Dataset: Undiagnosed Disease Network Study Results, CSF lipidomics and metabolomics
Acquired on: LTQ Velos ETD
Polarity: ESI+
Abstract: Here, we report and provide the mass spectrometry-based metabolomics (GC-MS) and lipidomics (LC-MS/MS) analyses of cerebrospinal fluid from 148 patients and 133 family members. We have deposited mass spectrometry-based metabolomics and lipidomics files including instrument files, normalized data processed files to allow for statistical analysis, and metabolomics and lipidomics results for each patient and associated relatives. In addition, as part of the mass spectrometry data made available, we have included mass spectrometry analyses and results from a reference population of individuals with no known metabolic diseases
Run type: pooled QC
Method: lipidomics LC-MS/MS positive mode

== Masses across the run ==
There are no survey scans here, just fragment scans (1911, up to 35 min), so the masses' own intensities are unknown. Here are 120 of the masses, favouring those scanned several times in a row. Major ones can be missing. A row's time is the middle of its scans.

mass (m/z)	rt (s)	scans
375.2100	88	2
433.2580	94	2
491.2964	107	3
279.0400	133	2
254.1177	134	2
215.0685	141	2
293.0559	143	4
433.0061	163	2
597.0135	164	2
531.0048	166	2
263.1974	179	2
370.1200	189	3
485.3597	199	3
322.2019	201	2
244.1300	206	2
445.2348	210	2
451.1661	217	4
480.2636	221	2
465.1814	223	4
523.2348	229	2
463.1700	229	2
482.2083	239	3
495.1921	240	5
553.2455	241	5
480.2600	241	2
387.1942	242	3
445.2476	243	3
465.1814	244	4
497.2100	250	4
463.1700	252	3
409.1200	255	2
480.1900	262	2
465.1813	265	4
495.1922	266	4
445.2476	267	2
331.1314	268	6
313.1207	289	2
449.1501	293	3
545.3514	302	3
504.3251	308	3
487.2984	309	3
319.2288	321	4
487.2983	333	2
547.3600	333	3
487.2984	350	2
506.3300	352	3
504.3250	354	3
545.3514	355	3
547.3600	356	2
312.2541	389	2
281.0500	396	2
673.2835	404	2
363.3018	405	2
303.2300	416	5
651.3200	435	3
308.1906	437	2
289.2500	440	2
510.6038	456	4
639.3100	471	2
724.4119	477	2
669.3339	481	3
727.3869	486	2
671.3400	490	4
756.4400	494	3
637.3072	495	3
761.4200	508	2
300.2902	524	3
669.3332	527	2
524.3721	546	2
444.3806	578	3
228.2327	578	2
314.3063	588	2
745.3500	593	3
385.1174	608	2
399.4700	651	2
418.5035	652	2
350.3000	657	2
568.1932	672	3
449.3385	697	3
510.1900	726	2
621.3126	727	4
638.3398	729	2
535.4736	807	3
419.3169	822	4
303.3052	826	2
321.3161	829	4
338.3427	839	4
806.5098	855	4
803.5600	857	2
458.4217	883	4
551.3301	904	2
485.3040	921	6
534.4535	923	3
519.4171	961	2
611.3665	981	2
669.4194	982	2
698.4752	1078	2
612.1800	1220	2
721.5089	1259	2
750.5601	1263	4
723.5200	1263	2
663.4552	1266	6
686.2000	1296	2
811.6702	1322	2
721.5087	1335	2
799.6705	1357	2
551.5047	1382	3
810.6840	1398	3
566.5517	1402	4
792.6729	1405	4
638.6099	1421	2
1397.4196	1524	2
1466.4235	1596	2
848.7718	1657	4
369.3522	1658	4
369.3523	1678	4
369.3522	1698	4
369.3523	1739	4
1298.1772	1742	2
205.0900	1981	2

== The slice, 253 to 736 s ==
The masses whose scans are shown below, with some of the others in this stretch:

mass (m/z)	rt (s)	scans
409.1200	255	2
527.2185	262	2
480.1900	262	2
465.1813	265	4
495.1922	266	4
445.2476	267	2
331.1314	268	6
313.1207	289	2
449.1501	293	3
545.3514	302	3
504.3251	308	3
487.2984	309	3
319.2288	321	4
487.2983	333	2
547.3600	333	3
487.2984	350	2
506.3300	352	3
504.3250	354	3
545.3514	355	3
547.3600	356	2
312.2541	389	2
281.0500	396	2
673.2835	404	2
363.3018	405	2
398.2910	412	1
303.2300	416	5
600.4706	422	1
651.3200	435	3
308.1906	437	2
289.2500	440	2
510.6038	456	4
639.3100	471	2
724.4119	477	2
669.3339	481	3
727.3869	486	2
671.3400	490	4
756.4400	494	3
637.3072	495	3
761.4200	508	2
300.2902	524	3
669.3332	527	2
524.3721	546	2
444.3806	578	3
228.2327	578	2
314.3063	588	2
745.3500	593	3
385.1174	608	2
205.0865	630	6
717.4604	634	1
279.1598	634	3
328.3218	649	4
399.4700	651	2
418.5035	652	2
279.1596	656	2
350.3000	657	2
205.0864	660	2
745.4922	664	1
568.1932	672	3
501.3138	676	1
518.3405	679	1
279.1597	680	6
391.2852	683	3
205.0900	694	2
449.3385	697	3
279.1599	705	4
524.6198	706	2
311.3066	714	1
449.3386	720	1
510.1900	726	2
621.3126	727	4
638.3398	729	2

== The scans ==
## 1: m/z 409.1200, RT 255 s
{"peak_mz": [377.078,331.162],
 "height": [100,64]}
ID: Likely metal adduct ion. This scan alone may not settle the call. (p = 0.79)

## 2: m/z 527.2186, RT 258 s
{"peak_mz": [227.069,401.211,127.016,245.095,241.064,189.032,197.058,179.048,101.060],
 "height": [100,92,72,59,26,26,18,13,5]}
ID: Ion C22H41O10P2+, likely [M+H]+ of C22H40O10P2; structure open. (p = 0.81).
Peaks:
401.211: C20H34O6P+ (C2H7O4P lost)
245.095: C11H18O4P+
241.064: C11H14O4P+
227.069: C7H16O6P+
197.058: C6H14O5P+
189.032: C7H10O4P+
179.048: C6H12O4P+
127.016: C2H8O4P+
101.060: C5H9O2+
Ranked candidates for C22H40O10P2 [M+H]+:
COP(=O)(OC)OCC(CO)(CO)COP(=O)(OC)Oc1ccc(C(C)(C)C)cc1C(C)(C)C (in silico) (0.14)
something else (0.86)

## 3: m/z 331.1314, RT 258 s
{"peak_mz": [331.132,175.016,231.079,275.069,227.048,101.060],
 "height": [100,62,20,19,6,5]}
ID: Tentative composition C15H24O6P+. (p = 0.50).
Peaks:
331.132: C15H24O6P+ precursor
275.069: C11H16O6P+ (C4H8 lost)
231.079: C10H16O4P+ (C5H8O2 lost)
227.048: C10H12O4P+ (C5H12O2 lost)
175.016: C6H8O4P+ (C9H16O2 lost)
101.060: C5H9O2+
Ranked candidates for C15H23O6P [M+H]+:
CCCCOP(=O)(OCC1(CO)COC1)Oc1ccccc1 (in silico) (0.15)
something else (0.85)

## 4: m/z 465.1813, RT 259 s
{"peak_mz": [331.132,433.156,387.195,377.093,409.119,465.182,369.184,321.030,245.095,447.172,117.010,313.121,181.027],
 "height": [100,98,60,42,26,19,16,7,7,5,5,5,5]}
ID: Tentative formulas, best first: C20H35O8P2+ 0.65. The first would be C20H34O8P2 as [M+H]+. If C20H35O8P2+: assigned product ions: 447.172 C20H33O7P2+, 433.156 C19H31O7P2+, 409.119 C16H27O8P2+, 377.093 C15H23O7P2+, 369.184 C19H30O5P+, 321.030 C11H15O7P2+, 313.121 C15H22O5P+, 245.095 C11H18O4P+, 181.027 C5H10O5P+. Mass differences fit CH4O to 433.156, C4H8 to 409.119.

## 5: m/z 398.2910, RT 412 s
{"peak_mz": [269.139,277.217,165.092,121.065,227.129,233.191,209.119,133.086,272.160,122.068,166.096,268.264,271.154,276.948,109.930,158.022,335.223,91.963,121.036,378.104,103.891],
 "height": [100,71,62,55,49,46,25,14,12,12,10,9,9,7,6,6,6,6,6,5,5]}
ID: The ion is C22H40NO5+. (p = 0.99).
Peaks:
335.223: C20H31O4+
277.217: C18H29O2+ (C4H11NO3 lost)
271.154: C14H23O5+ (C8H17N lost)
269.139: C14H21O5+ (C8H19N lost)
268.264: C17H34NO+ (C5H6O4 lost)
233.191: C16H25O+ (C6H15NO4 lost)
227.129: C12H19O4+ (C10H21NO lost)
209.119: C12H17O3+ (C10H23NO2 lost)
165.092: C10H13O2+
121.065: C8H9O+

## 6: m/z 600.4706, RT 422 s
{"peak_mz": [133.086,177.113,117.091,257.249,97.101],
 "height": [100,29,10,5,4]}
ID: [M+NH4]+ of C30H62O10: Polidocanol, CCCCCCCCCCCCOCCOCCOCCOCCOCCOCCOCCOCCOCCO, or an isomer much like it. (p = 0.91). Class: Organooxygen compounds.
Peaks:
257.249: C16H33O2+
177.113: C8H17O4+
133.086: C6H13O3+
117.091: C6H13O2+
97.101: C7H13+

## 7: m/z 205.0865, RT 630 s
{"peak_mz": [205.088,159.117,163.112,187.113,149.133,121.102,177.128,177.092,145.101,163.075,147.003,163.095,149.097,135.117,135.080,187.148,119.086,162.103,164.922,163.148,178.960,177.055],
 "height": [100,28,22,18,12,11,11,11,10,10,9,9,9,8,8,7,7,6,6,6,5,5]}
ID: Tentative composition C12H13O3+.

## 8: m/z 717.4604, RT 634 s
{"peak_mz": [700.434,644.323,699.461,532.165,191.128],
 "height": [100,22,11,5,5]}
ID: Likely Antioxidant TH-1790, Cc1cc(C(C)(C)C)c(O)c(C)c1Cn1c(=O)n(Cc2c(C)cc(C(C)(C)C)c(O)c2C)c(=O)n(Cc2c(C)cc(C(C)(C)C)c(O)c2C)c1=O (C42H57N3O6, [M+NH4]+). This scan alone may not settle the call. (p = 0.76).
Peaks:
700.434: C42H58N3O6+ (NH3 lost)
191.128: C9H19O4+
Ranked candidates for C42H57N3O6 [M+NH4]+:
Antioxidant TH-1790, Cc1cc(C(C)(C)C)c(O)c(C)c1Cn1c(=O)n(Cc2c(C)cc(C(C)(C)C)c(O)c2C)c(=O)n(Cc2c(C)cc(C(C)(C)C)c(O)c2C)c1=O (0.76)
something else (0.24)

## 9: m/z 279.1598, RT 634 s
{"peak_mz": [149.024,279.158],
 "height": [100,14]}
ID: Tentatively Dibutyl phthalate, CCCCOC(=O)c1ccccc1C(=O)OCCCC or a related isomer (C16H22O4, [M+H]+). (p = 0.52). Class: Benzene and substituted derivatives.
Peaks:
279.158: C16H23O4+ precursor
149.024: C8H5O3+ (C8H18O lost)

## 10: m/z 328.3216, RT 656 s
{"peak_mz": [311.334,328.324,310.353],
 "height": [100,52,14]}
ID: The ion is C20H42NO2+. Much of the strong signal is not assigned to this ion.

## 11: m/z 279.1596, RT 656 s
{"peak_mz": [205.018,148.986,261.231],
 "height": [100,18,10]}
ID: The ion is C16H23O4+. This scan alone may not settle the call. Much of the strong signal is not assigned to this ion.

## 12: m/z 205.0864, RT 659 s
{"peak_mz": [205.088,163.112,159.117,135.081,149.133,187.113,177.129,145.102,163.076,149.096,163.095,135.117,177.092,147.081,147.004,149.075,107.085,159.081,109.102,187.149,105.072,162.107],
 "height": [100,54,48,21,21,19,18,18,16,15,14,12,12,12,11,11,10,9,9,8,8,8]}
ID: Tentative composition C12H13O3+.

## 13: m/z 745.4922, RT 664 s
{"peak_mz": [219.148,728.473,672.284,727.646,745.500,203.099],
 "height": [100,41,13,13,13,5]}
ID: Tentative composition C44H65N4O6+. This ion alone may not settle the call.

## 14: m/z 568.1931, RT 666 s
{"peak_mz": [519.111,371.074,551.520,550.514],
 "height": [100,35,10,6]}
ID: Likely siloxane background ion. This scan alone may not settle the call. (p = 0.93)

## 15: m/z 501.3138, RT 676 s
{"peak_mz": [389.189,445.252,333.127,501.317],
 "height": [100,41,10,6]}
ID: Ion C30H46O4P+, likely [M+H]+ of C30H45O4P; structure open. (p = 0.78).
Peaks:
501.317: C30H46O4P+ precursor
445.252: C26H38O4P+ (C4H8 lost)
389.189: C22H30O4P+ (C8H16 lost)
333.127: C18H22O4P+ (C12H24 lost)
Ranked candidates for C30H45O4P [M+H]+:
CC1c2cc(C(C)(C)C)cc(C(C)(C)C)c2OP(=O)(O)Oc2c1cc(C(C)(C)C)cc2C(C)(C)C (0.22)
Cc1c(C(C)(C)C)cc(C(C)(C)C)c2c1-c1c(C)c(C(C)(C)C)cc(C(C)(C)C)c1OP(=O)(O)O2 (0.06)
CC(C)(C)c1cc2c(c(C(C)(C)C)c1)OP(=O)(O)Oc1c(cc(C(C)(C)C)cc1C(C)(C)C)CC2 (0.04)
something else (0.68)

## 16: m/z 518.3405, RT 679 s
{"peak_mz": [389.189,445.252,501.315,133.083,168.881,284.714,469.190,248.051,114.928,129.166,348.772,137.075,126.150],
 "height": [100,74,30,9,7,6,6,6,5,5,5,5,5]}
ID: Elutes with scan 15, and the two masses fit one molecule, C30H45O4P, as [M+H]+ there and [M+NH4]+ here. That would make the ion C30H49NO4P+.
Peaks:
501.315: C30H46O4P+ (NH3 lost)
445.252: C26H38O4P+ (C4H11N lost)
389.189: C22H30O4P+ (C8H19N lost)

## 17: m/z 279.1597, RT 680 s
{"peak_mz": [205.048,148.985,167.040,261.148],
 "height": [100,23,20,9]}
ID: The ion is C16H23O4+. This scan alone may not settle the call. Much of the strong signal is not assigned to this ion.

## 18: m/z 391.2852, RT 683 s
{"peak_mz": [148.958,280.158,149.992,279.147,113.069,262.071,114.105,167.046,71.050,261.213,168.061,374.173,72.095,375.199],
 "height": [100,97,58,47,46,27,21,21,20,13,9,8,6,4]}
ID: The ion is C24H39O4+. This scan alone may not settle the call. Much of the strong signal is not assigned to this ion.

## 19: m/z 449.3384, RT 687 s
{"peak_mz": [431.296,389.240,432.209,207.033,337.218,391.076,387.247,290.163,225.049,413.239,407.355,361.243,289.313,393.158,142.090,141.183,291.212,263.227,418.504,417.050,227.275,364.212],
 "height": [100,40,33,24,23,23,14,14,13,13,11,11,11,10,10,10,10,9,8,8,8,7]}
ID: Tentative composition C26H45N2O4+. This scan alone may not settle the call.

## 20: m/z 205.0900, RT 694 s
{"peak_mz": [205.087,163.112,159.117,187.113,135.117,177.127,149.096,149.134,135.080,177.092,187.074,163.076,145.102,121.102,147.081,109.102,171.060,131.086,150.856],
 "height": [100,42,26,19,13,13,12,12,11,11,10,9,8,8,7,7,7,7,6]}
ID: Fragments with one fitting formula: 109.102 C8H13+.

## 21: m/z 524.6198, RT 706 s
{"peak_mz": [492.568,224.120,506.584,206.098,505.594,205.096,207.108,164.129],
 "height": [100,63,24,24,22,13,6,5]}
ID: Likely inorganic or metal-containing ion. This scan alone may not settle the call. (p = 0.78)

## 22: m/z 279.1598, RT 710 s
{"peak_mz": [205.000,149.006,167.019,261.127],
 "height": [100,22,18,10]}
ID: The ion is C16H23O4+. This scan alone may not settle the call. Much of the strong signal is not assigned to this ion.

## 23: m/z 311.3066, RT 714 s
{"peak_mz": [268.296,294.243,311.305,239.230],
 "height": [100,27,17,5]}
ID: Tentative composition C19H39N2O+. Much of the strong signal is not assigned to this ion.

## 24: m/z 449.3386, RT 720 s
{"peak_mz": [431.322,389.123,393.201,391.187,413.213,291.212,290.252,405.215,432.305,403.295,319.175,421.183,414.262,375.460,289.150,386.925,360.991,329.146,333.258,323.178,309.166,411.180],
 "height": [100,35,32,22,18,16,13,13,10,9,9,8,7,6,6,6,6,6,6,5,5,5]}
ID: Tentative composition C26H45N2O4+.

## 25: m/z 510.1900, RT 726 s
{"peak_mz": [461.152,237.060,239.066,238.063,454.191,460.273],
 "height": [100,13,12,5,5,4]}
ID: Ion C24H25FN7O5+; neutral C24H24FN7O5, RDBE 16; structure open.
Peaks:
454.191: C23H25FN5O4+ (CN2O lost)
239.066: C10H11N2O5+
237.060: C15H8FNO+•

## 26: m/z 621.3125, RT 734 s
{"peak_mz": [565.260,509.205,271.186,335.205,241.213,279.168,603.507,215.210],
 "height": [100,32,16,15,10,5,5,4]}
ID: The ion is C33H51O7P2+. This scan alone may not settle the call.

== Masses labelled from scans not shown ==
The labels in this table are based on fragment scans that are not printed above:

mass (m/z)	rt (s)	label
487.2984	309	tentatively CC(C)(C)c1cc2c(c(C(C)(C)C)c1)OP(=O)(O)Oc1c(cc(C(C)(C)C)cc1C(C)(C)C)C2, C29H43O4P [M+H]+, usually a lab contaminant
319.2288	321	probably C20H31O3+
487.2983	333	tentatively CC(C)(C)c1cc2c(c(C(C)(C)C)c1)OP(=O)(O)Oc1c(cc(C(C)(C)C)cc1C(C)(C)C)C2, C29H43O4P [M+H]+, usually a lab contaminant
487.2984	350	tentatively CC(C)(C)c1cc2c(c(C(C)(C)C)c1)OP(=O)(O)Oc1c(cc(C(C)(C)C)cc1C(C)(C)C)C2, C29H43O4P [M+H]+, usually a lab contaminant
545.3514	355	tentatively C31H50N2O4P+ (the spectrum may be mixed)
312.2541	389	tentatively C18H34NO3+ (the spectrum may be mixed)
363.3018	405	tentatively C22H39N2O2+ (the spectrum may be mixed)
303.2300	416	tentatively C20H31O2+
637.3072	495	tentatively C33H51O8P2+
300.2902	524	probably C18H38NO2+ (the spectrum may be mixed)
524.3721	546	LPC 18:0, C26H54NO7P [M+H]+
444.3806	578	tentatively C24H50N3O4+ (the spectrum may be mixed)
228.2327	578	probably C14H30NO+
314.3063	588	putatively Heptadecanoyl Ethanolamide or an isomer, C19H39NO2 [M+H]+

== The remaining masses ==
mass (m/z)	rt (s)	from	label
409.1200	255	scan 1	probably a metal adduct ion
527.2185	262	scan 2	probably C22H40O10P2 [M+H]+
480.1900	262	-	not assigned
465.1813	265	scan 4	not assigned
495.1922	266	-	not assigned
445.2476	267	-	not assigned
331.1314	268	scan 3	tentatively C15H24O6P+
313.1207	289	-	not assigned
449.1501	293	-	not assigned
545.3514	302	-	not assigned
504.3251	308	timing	probably [M+NH4]+ of the molecule that gives 487.2984 (C29H43O4P), usually a lab contaminant
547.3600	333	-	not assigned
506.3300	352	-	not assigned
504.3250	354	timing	probably [M+NH4]+ of the molecule that gives 487.2984 (C29H43O4P), usually a lab contaminant
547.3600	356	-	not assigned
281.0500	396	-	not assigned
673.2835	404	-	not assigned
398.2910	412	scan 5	C22H40NO5+
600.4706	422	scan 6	Polidocanol or an isomer, C30H62O10 [M+NH4]+, usually a lab contaminant
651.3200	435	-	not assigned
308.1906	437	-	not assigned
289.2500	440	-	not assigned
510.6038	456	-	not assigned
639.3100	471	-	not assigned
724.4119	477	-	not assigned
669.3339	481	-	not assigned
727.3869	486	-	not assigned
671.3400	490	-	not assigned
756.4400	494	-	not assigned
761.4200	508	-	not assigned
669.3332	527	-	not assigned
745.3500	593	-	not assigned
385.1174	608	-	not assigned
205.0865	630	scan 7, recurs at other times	tentatively C12H13O3+ (perhaps background, or a peak's tail)
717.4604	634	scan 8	likely Antioxidant TH-1790, C42H57N3O6 [M+NH4]+, usually a lab contaminant
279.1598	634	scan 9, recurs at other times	tentatively Dibutyl phthalate or an isomer, C16H22O4 [M+H]+, usually a lab contaminant (perhaps background, or a peak's tail)
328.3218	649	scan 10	probably C20H42NO2+ (the spectrum may be mixed)
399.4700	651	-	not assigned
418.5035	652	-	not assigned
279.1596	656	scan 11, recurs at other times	probably C16H23O4+ (the spectrum may be mixed) (perhaps background, or a peak's tail)
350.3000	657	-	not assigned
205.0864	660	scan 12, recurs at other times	tentatively C12H13O3+ (perhaps background, or a peak's tail)
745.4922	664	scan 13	tentatively C44H65N4O6+
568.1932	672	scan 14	probably a siloxane background ion
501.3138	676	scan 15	probably C30H45O4P [M+H]+
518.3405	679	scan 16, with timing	probably [M+NH4]+ of the molecule that gives 501.3138 (C30H45O4P)
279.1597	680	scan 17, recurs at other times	probably C16H23O4+ (the spectrum may be mixed) (perhaps background, or a peak's tail)
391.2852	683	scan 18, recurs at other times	probably C24H39O4+ (the spectrum may be mixed) (perhaps background, or a peak's tail)
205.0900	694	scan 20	not assigned
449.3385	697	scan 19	tentatively C26H45N2O4+
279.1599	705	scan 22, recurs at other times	probably C16H23O4+ (the spectrum may be mixed) (perhaps background, or a peak's tail)
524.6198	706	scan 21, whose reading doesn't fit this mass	not assigned
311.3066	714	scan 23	tentatively C19H39N2O+ (the spectrum may be mixed)
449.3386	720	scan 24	tentatively C26H45N2O4+
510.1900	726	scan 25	C24H25FN7O5+
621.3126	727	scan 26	probably C33H51O7P2+
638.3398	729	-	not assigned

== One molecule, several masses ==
- At 309 s, 2 masses probably come from one molecule, tentatively CC(C)(C)c1cc2c(c(C(C)(C)C)c1)OP(=O)(O)Oc1c(cc(C(C)(C)C)cc1C(C)(C)C)C2 (C29H43O4P), usually a lab contaminant: 487.2984 [M+H]+ and 504.3251 [M+NH4]+.
- At 350 s, 2 masses probably come from one molecule, tentatively CC(C)(C)c1cc2c(c(C(C)(C)C)c1)OP(=O)(O)Oc1c(cc(C(C)(C)C)cc1C(C)(C)C)C2 (C29H43O4P), usually a lab contaminant: 487.2984 [M+H]+ and 504.3250 [M+NH4]+.
- At 676 s, 2 masses probably come from one molecule, C30H45O4P: 501.3138 [M+H]+ and 518.3405 [M+NH4]+.